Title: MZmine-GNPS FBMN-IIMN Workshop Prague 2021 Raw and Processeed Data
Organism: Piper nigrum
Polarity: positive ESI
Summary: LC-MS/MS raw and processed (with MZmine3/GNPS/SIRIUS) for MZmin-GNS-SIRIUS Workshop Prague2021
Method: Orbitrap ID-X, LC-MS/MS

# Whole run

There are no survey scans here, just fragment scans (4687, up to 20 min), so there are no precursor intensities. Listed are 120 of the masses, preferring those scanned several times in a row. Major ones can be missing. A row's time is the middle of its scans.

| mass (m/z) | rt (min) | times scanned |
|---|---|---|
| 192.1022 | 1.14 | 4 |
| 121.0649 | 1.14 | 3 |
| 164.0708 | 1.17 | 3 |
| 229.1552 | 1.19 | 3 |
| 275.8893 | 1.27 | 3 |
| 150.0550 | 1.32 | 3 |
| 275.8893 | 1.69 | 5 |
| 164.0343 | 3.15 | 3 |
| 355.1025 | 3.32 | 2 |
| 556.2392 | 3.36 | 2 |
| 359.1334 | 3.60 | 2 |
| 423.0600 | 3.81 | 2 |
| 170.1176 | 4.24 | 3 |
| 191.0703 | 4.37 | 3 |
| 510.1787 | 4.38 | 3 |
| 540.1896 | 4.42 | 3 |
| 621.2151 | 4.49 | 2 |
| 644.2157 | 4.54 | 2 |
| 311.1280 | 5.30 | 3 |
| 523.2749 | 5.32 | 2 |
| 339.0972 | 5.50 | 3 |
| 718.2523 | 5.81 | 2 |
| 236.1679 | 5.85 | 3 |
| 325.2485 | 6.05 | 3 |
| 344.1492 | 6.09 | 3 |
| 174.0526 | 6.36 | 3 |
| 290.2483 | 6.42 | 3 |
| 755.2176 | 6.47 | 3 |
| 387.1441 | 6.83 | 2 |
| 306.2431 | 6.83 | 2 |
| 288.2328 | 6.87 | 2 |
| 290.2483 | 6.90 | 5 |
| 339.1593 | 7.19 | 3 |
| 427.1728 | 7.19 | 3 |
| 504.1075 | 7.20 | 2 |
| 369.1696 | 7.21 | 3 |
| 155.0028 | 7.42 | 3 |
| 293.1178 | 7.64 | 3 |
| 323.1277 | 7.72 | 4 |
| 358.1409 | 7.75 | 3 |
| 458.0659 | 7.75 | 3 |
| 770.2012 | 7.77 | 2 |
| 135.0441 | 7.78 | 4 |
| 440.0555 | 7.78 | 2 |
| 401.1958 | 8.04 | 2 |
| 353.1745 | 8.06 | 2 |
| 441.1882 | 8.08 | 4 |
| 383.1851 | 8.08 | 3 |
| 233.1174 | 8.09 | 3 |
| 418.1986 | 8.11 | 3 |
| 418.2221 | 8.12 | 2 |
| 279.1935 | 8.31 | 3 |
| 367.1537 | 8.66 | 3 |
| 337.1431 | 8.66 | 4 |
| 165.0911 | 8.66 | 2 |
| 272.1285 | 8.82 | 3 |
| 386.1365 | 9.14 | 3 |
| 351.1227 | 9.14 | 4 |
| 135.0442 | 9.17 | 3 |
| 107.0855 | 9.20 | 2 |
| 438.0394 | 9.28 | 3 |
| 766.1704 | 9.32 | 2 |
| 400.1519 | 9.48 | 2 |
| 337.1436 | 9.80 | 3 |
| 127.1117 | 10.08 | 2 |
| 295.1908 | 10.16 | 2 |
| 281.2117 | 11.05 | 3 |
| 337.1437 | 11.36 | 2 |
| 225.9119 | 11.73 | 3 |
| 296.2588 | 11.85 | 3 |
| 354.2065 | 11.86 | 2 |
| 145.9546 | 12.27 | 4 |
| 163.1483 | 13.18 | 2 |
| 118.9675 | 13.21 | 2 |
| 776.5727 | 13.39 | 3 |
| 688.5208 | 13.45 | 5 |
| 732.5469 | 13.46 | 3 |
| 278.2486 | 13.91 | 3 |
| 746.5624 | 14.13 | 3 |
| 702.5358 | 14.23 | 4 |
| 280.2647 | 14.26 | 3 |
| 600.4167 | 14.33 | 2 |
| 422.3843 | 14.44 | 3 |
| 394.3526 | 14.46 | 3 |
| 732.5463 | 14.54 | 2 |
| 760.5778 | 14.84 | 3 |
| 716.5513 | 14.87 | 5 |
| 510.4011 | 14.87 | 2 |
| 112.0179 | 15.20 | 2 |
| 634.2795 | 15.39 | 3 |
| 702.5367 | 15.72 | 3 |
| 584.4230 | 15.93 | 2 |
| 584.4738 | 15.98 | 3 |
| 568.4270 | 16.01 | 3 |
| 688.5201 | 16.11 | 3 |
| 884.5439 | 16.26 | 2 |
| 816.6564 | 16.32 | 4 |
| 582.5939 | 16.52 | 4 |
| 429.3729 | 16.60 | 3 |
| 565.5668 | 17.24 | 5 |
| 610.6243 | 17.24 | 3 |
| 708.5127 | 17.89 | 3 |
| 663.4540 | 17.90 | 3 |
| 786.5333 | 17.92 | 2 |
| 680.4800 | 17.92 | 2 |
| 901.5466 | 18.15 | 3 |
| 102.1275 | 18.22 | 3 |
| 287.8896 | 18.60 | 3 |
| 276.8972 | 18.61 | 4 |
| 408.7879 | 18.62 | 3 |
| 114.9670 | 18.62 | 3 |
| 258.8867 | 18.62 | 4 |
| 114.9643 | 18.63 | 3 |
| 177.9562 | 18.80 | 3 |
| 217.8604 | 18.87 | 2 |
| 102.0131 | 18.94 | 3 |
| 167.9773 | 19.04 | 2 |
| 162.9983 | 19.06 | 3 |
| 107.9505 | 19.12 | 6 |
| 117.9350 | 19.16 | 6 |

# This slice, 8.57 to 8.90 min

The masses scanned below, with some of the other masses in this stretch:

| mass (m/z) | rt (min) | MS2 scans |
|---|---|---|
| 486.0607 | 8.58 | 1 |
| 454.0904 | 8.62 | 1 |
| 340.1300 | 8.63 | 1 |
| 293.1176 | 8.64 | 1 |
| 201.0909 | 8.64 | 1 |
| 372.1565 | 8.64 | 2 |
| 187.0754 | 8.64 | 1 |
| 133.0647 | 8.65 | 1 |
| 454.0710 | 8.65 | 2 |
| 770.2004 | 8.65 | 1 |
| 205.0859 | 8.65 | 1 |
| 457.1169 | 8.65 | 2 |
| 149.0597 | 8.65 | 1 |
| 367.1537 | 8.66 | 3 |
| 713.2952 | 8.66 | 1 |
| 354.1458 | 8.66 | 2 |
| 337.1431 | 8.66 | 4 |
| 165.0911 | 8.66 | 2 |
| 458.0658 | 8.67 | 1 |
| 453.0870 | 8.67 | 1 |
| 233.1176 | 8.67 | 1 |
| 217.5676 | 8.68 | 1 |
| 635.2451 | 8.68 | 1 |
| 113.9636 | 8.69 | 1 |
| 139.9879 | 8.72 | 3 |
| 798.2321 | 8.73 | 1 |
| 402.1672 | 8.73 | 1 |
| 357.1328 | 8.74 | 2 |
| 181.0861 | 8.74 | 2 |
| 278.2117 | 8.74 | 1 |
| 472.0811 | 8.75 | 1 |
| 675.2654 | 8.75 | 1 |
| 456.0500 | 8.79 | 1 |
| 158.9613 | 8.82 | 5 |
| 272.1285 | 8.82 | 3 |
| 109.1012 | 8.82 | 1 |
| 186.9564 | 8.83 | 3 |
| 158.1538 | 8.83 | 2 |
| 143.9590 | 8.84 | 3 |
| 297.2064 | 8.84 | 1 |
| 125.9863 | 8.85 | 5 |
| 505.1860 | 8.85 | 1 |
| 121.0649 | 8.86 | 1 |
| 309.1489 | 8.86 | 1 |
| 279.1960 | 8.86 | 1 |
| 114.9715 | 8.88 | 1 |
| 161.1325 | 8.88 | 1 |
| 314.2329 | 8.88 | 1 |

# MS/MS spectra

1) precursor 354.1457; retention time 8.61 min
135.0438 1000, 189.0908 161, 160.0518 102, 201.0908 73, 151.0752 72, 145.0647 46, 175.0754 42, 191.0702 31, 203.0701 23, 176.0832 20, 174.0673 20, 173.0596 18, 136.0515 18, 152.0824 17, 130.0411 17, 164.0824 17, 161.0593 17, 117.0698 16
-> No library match. Ranked ion formulas (unconfirmed): C16H21FN3O5+ 0.65; C19H20N3O4+ 0.31. The first would be C16H20FN3O5 as [M+H]+. Fragments with one fitting formula: 151.0752 C9H11O2+.

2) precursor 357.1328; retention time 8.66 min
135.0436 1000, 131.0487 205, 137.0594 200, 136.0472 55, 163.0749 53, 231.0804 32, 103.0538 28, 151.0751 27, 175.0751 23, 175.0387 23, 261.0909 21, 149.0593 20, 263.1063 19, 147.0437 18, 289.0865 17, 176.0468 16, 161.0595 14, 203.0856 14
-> [M+H]+ of C20H20O6; a weak lead is Haplomyrfolin, COc1cc(CC2COC(=O)C2Cc2ccc3c(c2)OCO3)ccc1O or something close to it. (p = 0.52).
Peak formulas, by exact mass: 131.0487 C9H7O+ | 135.0436 C8H7O2+ | 137.0594 C8H9O2+ | 163.0749 C10H11O2+
Candidates for C20H20O6 [M+H]+, with the chance of each: Haplomyrfolin, COc1cc(CC2COC(=O)C2Cc2ccc3c(c2)OCO3)ccc1O (0.28) | Pluviatolide, COc1cc(CC2C(=O)OCC2Cc2ccc3c(c2)OCO3)ccc1O (0.04) | something else (0.68)

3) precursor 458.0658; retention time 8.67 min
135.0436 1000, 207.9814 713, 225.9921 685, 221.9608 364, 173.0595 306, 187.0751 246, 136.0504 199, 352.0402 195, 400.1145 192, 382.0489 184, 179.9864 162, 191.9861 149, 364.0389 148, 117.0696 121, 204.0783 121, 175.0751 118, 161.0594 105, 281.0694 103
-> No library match. Ranked ion formulas (unconfirmed): C20H16N3O8S+ 0.56. Assuming C20H16N3O8S+: assigned ions: 382.0489 C18H12N3O5S+, 364.0389 C18H10N3O4S+, 187.0751 C12H11O2+, 175.0751 C11H11O2+, 173.0595 C11H9O2+, 161.0594 C10H9O2+, 136.0504 C6H6N3O+, 135.0436 C8H7O2+, 117.0696 C9H9+.

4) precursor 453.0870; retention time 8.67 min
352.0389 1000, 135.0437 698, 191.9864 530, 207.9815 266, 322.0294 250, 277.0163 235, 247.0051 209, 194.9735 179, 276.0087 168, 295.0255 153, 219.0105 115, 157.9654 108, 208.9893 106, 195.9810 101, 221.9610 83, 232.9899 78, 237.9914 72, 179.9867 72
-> Probably not a sample metabolite as such: iron adduct ion, FeC16H29O9S+. (p = 0.63)

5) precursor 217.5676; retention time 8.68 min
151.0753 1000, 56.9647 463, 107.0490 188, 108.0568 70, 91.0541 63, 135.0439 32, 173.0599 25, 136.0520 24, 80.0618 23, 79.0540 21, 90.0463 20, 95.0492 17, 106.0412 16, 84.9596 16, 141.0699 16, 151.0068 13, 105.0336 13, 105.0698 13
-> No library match. No formula scored well.

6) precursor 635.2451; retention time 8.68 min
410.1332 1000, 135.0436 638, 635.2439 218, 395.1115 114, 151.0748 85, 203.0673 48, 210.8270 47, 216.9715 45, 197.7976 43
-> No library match. Ranked ion formulas (unconfirmed): C30H39N2O13+ 0.14.

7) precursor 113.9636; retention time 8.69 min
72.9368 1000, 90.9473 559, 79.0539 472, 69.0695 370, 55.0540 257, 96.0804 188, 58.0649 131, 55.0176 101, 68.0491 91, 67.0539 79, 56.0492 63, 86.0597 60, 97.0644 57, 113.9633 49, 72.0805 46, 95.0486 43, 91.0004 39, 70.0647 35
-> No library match. No formula scored well.

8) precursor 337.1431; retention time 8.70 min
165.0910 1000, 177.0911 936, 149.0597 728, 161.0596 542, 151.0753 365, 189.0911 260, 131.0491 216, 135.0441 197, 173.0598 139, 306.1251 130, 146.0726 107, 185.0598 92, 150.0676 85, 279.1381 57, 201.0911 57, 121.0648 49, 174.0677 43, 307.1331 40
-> Ion formula C21H21O4+; adduct and structure open. (p = 0.97).
Peak formulas, by exact mass: 121.0648 C8H9O+ | 131.0491 C9H7O+ | 135.0441 C8H7O2+ | 146.0726 C10H10O+• | 149.0597 C9H9O2+ | 151.0753 C9H11O2+ | 161.0596 C10H9O2+ | 165.0910 C10H13O2+ | 173.0598 C11H9O2+ | 177.0911 C11H13O2+ | 185.0598 C12H9O2+ | 189.0911 C12H13O2+ | 201.0911 C13H13O2+ | 279.1381 C19H19O2+ loss of C2H2O2 | 306.1251 C20H18O3+•

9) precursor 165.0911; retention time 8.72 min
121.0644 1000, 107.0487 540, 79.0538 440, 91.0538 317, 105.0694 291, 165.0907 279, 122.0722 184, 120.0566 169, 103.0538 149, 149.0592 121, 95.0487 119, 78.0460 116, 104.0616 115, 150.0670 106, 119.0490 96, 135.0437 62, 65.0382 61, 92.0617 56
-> Ion formula C10H13O2+; adduct and structure open. (p = 1.00).
Peak formulas, by exact mass: 65.0382 C5H5+ | 78.0460 C6H6+• | 79.0538 C6H7+ loss of C4H6O2 | 91.0538 C7H7+ loss of C3H6O2 | 95.0487 C6H7O+ loss of C4H6O | 103.0538 C8H7+ loss of C2H6O2 | 104.0616 C8H8+• | 105.0694 C8H9+ loss of C2H4O2 | 107.0487 C7H7O+ loss of C3H6O | 119.0490 C8H7O+ loss of C2H6O | 120.0566 C8H8O+• | 121.0644 C8H9O+ loss of C2H4O | 122.0722 C8H10O+• | 135.0437 C8H7O2+ loss of C2H6 | 149.0592 C9H9O2+ loss of CH4 | 150.0670 C9H10O2+• | 165.0907 C10H13O2+ precursor

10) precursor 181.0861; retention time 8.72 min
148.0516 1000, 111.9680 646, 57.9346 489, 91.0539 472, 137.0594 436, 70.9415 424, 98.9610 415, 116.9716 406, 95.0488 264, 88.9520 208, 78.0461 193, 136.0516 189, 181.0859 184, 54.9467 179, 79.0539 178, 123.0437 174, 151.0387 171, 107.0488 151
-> [M+H-H2O]+ of C10H14O4; a weak lead is 3,4,5-Trimethoxybenzyl alcohol, COc1cc(CO)cc(OC)c1OC or something close to it. (p = 0.52).
Peak formulas, by exact mass: 78.0461 C6H6+• | 79.0539 C6H7+ | 91.0539 C7H7+ loss of C3H6O3 | 95.0488 C6H7O+ loss of C4H6O2 | 107.0488 C7H7O+ loss of C3H6O2 | 123.0437 C7H7O2+ loss of C3H6O | 136.0516 C8H8O2+• | 137.0594 C8H9O2+ loss of C2H4O | 148.0516 C9H8O2+• | 151.0387 C8H7O3+ loss of C2H6 | 181.0859 C10H13O3+ precursor
Candidates for C10H14O4 [M+H-H2O]+, with the chance of each: 3,4,5-Trimethoxybenzyl alcohol, COc1cc(CO)cc(OC)c1OC (0.48) | something else (0.52)

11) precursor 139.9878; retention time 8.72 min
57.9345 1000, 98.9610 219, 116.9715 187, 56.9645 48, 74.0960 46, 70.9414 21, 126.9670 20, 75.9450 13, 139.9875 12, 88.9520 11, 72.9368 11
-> Likely inorganic or metal-containing ion. (p = 0.80)

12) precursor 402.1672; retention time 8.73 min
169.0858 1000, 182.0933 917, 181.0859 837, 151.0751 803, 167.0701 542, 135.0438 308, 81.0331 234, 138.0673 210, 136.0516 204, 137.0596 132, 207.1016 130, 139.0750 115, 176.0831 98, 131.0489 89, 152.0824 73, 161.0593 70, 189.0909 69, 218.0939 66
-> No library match. No formula scored well. Fragments with one fitting formula: 169.0858 C9H13O3+, 167.0701 C9H11O3+, 137.0596 C8H9O2+, 81.0331 C5H5O+.

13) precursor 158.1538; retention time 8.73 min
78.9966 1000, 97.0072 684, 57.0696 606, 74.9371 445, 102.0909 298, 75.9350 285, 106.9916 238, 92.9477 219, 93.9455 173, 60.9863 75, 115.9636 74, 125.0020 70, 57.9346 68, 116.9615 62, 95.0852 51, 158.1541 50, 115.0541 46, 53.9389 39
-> Ion formula probably C9H20NO+. Much of the strong signal is not assigned to this ion.

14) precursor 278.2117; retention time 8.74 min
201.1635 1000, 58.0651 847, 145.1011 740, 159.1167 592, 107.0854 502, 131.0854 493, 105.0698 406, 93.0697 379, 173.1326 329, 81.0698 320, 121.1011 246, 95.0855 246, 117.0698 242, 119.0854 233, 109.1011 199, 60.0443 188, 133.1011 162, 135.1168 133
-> Ion formula C17H28NO2+; adduct and structure open. (p = 0.99).
Peak formulas, by exact mass: 58.0651 C3H8N+ | 60.0443 C2H6NO+ | 81.0698 C6H9+ | 93.0697 C7H9+ | 95.0855 C7H11+ | 105.0698 C8H9+ | 107.0854 C8H11+ | 109.1011 C8H13+ | 117.0698 C9H9+ | 119.0854 C9H11+ | 121.1011 C9H13+ | 131.0854 C10H11+ | 133.1011 C10H13+ | 135.1168 C10H15+ | 145.1011 C11H13+ | 159.1167 C12H15+ | 173.1326 C13H17+ | 201.1635 C15H21+ loss of C2H7NO2

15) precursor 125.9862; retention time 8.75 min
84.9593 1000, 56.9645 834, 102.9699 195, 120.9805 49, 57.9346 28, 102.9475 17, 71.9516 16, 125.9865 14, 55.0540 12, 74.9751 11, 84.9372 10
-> Probably not a sample metabolite as such: calcium adduct ion, CaC3H4NO2+. (p = 0.65)

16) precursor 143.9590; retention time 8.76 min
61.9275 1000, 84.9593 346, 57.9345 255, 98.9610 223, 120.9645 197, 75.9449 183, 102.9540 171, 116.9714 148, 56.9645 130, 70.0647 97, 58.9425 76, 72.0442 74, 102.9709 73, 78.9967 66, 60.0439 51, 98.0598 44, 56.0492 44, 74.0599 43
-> Likely inorganic or metal-containing ion. (p = 0.80)

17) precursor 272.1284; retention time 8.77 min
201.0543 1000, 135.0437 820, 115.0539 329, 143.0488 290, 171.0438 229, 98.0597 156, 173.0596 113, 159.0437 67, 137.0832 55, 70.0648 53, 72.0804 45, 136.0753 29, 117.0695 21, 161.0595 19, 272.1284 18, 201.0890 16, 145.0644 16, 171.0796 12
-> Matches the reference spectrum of Piperyline. Formula C16H17NO3, ion [M+H]+, structure O=C(C=CC=Cc1ccc2c(c1)OCO2)N1CCCC1.
Peak formulas, by exact mass: 98.0597 C5H8NO+ (*C(=O)N1CCCC1) | 115.0539 C9H7+ | 117.0695 C9H9+ | 135.0437 C8H7O2+ | 136.0753 C8H10NO+ | 143.0488 C10H7O+ | 145.0644 C10H9O+ | 159.0437 C10H7O2+ | 171.0438 C11H7O2+ | 173.0596 C11H9O2+ (*C=CC=Cc1ccc2c(c1)OCO2) | 201.0543 C12H9O3+ (*C(=O)C=CC=Cc1ccc2c(c1)OCO2) | 272.1284 C16H18NO3+ precursor

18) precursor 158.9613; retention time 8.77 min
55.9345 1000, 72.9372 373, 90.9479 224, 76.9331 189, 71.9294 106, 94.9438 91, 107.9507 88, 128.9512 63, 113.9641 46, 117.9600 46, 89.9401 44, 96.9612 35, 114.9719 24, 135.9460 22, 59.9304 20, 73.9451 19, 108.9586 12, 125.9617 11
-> Likely salt cluster ion. (p = 0.80)

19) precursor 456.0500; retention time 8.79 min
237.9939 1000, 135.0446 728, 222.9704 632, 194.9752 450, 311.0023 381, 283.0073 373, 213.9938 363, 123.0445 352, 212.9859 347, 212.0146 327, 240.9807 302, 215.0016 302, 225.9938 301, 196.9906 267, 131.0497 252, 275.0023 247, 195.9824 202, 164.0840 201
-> Likely metal adduct ion. (p = 0.59)

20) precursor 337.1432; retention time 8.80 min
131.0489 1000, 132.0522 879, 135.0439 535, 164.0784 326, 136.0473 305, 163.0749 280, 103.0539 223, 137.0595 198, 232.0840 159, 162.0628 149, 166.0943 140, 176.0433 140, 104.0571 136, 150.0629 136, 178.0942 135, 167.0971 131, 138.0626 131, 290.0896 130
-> Ion formula C21H21O4+; adduct and structure open. This scan alone may not settle the call. Much of the strong signal is not assigned to this ion.

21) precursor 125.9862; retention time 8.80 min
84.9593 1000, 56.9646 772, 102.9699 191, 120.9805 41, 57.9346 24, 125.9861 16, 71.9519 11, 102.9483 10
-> Probably not a sample metabolite as such: calcium adduct ion, CaC3H4NO2+. (p = 0.65)

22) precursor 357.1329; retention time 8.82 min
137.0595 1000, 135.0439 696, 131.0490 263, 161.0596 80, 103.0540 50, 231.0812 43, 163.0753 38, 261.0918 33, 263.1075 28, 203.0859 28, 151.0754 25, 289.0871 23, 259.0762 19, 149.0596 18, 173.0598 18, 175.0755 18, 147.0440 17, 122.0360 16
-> C20H21O6+; most likely C20H20O6 as [M+H]+. No structure assigned. (p = 0.97). Likely class: Furanoid lignans.
Peak formulas, by exact mass: 103.0540 C8H7+ | 131.0490 C9H7O+ | 135.0439 C8H7O2+ | 137.0595 C8H9O2+ | 161.0596 C10H9O2+
Candidates for C20H20O6 [M+H]+, with the chance of each: Pluviatolide, COc1cc(CC2C(=O)OCC2Cc2ccc3c(c2)OCO3)ccc1O (0.21) | Haplomyrfolin, COc1cc(CC2COC(=O)C2Cc2ccc3c(c2)OCO3)ccc1O (0.12) | something else (0.67)

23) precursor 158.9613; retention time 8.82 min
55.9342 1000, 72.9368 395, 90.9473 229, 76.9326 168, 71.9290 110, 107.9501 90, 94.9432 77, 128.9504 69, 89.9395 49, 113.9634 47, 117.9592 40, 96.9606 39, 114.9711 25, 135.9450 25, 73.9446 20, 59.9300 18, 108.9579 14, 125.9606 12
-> Likely salt cluster ion. (p = 0.80)

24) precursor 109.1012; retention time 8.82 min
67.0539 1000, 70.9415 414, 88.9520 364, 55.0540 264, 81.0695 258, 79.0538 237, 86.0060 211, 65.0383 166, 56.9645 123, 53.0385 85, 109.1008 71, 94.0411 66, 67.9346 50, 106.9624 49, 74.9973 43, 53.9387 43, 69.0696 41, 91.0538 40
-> Ion formula C8H13+; adduct and structure open. (p = 1.00).
Peak formulas, by exact mass: 53.0385 C4H5+ loss of C4H8 | 55.0540 C4H7+ loss of C4H6 | 65.0383 C5H5+ loss of C3H8 | 67.0539 C5H7+ loss of C3H6 | 69.0696 C5H9+ loss of C3H4 | 79.0538 C6H7+ loss of C2H6 | 81.0695 C6H9+ loss of C2H4 | 109.1008 C8H13+ precursor

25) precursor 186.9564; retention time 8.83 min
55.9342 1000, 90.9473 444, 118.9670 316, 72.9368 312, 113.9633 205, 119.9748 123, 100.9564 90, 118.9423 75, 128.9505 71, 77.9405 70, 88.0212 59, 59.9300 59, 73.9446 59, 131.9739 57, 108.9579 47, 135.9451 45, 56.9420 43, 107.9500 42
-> Likely inorganic or metal-containing ion. (p = 0.80)

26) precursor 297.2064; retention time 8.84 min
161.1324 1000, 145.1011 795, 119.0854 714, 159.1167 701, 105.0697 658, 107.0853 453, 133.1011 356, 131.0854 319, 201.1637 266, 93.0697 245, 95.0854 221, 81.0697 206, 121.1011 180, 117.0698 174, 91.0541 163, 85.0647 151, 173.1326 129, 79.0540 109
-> Ion formula probably C17H29O4+. (p = 0.69).
Peak formulas, by exact mass: 79.0540 C6H7+ | 81.0697 C6H9+ | 85.0647 C5H9O+ | 91.0541 C7H7+ | 93.0697 C7H9+ | 95.0854 C7H11+ | 105.0697 C8H9+ | 107.0853 C8H11+ | 117.0698 C9H9+ | 119.0854 C9H11+ | 121.1011 C9H13+ | 131.0854 C10H11+ | 133.1011 C10H13+ | 145.1011 C11H13+ | 159.1167 C12H15+ | 161.1324 C12H17+ | 201.1637 C15H21+

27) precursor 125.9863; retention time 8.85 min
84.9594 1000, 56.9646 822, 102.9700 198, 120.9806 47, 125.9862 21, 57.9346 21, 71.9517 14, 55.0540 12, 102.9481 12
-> Probably not a sample metabolite as such: calcium adduct ion, CaC3H4NO2+. (p = 0.65)

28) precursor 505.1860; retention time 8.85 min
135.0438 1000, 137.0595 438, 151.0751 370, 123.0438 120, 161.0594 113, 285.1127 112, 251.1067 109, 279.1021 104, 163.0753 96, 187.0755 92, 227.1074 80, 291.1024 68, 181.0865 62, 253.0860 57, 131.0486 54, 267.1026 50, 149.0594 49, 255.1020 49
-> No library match. No formula scored well. Fragments with one fitting formula: 151.0751 C9H11O2+, 137.0595 C8H9O2+, 123.0438 C7H7O2+.

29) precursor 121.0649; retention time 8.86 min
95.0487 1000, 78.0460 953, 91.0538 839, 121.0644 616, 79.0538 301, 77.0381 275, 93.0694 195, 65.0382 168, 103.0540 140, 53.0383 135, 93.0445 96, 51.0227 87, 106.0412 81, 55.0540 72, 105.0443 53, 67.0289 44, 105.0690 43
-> Ion formula C8H9O+; adduct and structure open. (p = 1.00).
Peak formulas, by exact mass: 51.0227 C4H3+ loss of C4H6O | 53.0383 C4H5+ loss of C4H4O | 55.0540 C4H7+ loss of C4H2O | 65.0382 C5H5+ loss of C3H4O | 77.0381 C6H5+ loss of C2H4O | 78.0460 C6H6+• | 79.0538 C6H7+ loss of C2H2O | 91.0538 C7H7+ loss of CH2O | 93.0694 C7H9+ loss of CO | 95.0487 C6H7O+ loss of C2H2 | 103.0540 C8H7+ loss of H2O | 121.0644 C8H9O+ precursor

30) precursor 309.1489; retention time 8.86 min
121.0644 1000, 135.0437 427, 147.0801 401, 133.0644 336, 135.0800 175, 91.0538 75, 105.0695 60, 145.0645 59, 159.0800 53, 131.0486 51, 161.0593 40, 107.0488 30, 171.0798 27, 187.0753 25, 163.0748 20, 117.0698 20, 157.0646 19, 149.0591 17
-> C20H21O3+; most likely C20H20O3 as [M+H]+. No structure assigned. (p = 0.72).
Peak formulas, by exact mass: 91.0538 C7H7+ | 105.0695 C8H9+ | 121.0644 C8H9O+ | 131.0486 C9H7O+ | 133.0644 C9H9O+ | 135.0437 C8H7O2+ | 135.0800 C9H11O+ | 145.0645 C10H9O+ | 147.0801 C10H11O+ | 159.0800 C11H11O+ | 161.0593 C10H9O2+

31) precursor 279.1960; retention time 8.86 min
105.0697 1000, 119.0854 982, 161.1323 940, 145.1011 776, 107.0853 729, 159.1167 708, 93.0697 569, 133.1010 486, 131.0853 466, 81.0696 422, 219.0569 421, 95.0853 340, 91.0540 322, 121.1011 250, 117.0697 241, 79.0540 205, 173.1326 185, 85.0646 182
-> Ion formula C17H27O3+; adduct and structure open. (p = 1.00).
Peak formulas, by exact mass: 79.0540 C6H7+ | 81.0696 C6H9+ | 85.0646 C5H9O+ | 91.0540 C7H7+ | 93.0697 C7H9+ | 95.0853 C7H11+ | 105.0697 C8H9+ | 107.0853 C8H11+ | 117.0697 C9H9+ | 119.0854 C9H11+ | 121.1011 C9H13+ | 131.0853 C10H11+ | 133.1010 C10H13+ | 145.1011 C11H13+ | 159.1167 C12H15+ | 161.1323 C12H17+ | 173.1326 C13H17+

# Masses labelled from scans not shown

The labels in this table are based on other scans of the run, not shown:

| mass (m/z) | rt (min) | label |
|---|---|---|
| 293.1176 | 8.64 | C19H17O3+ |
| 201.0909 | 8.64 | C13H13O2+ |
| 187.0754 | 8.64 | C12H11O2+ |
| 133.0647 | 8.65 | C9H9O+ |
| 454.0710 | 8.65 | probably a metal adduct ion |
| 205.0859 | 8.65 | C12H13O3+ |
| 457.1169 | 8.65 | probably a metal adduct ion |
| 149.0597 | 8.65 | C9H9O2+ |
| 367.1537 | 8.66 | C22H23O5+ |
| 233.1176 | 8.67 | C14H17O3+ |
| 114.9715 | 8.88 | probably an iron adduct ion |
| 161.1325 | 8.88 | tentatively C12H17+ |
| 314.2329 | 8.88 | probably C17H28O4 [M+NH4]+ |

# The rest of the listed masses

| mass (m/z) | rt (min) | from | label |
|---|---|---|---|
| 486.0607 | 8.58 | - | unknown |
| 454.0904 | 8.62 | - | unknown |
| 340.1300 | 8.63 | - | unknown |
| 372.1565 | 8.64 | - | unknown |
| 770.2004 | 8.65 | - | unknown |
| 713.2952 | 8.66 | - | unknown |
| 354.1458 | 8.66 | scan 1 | unknown |
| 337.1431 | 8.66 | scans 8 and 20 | C21H21O4+ |
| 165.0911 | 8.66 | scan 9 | C10H13O2+ |
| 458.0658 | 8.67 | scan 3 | unknown |
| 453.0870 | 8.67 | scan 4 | probably an iron adduct ion |
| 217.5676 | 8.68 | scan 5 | unknown |
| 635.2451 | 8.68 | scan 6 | unknown |
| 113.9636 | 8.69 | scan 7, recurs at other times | unknown (perhaps background, or a peak's tail) |
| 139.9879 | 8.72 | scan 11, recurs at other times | probably an inorganic or metal-containing ion (perhaps background, or a peak's tail) |
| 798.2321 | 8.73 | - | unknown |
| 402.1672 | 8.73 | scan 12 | unknown |
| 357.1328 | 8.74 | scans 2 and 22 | tentatively Haplomyrfolin or an isomer, C20H20O6 [M+H]+ |
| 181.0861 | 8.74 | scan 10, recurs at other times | tentatively 3,4,5-Trimethoxybenzyl alcohol or an isomer, C10H14O4 [M+H-H2O]+ (perhaps background, or a peak's tail) |
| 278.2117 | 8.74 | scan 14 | C17H28NO2+ |
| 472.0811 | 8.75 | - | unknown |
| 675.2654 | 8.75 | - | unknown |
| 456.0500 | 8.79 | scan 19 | probably a metal adduct ion |
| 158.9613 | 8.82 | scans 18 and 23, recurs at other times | probably a salt cluster ion (perhaps background, or a peak's tail) |
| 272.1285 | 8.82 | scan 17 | putatively Piperyline, C16H17NO3 [M+H]+ |
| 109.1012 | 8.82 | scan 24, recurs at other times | C8H13+ (perhaps background, or a peak's tail) |
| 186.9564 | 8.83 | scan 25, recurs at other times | probably an inorganic or metal-containing ion (perhaps background, or a peak's tail) |
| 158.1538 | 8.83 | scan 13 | tentatively C9H20NO+ (the spectrum may be mixed) |
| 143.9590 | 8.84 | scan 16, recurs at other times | probably an inorganic or metal-containing ion (perhaps background, or a peak's tail) |
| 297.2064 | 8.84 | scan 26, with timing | probably [M+H]+ of the molecule that gives 314.2329 (C17H28O4) |
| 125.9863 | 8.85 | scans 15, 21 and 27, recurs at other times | probably a calcium adduct ion (perhaps background, or a peak's tail) |
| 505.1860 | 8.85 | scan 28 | unknown |
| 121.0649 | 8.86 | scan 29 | C8H9O+ |
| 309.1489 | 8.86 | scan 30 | probably C20H20O3 [M+H]+ |
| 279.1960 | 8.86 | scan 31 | C17H27O3+ |

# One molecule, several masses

- At 8.88 min, 2 masses probably come from one molecule, C17H28O4: 314.2329 [M+NH4]+ and 297.2064 [M+H]+.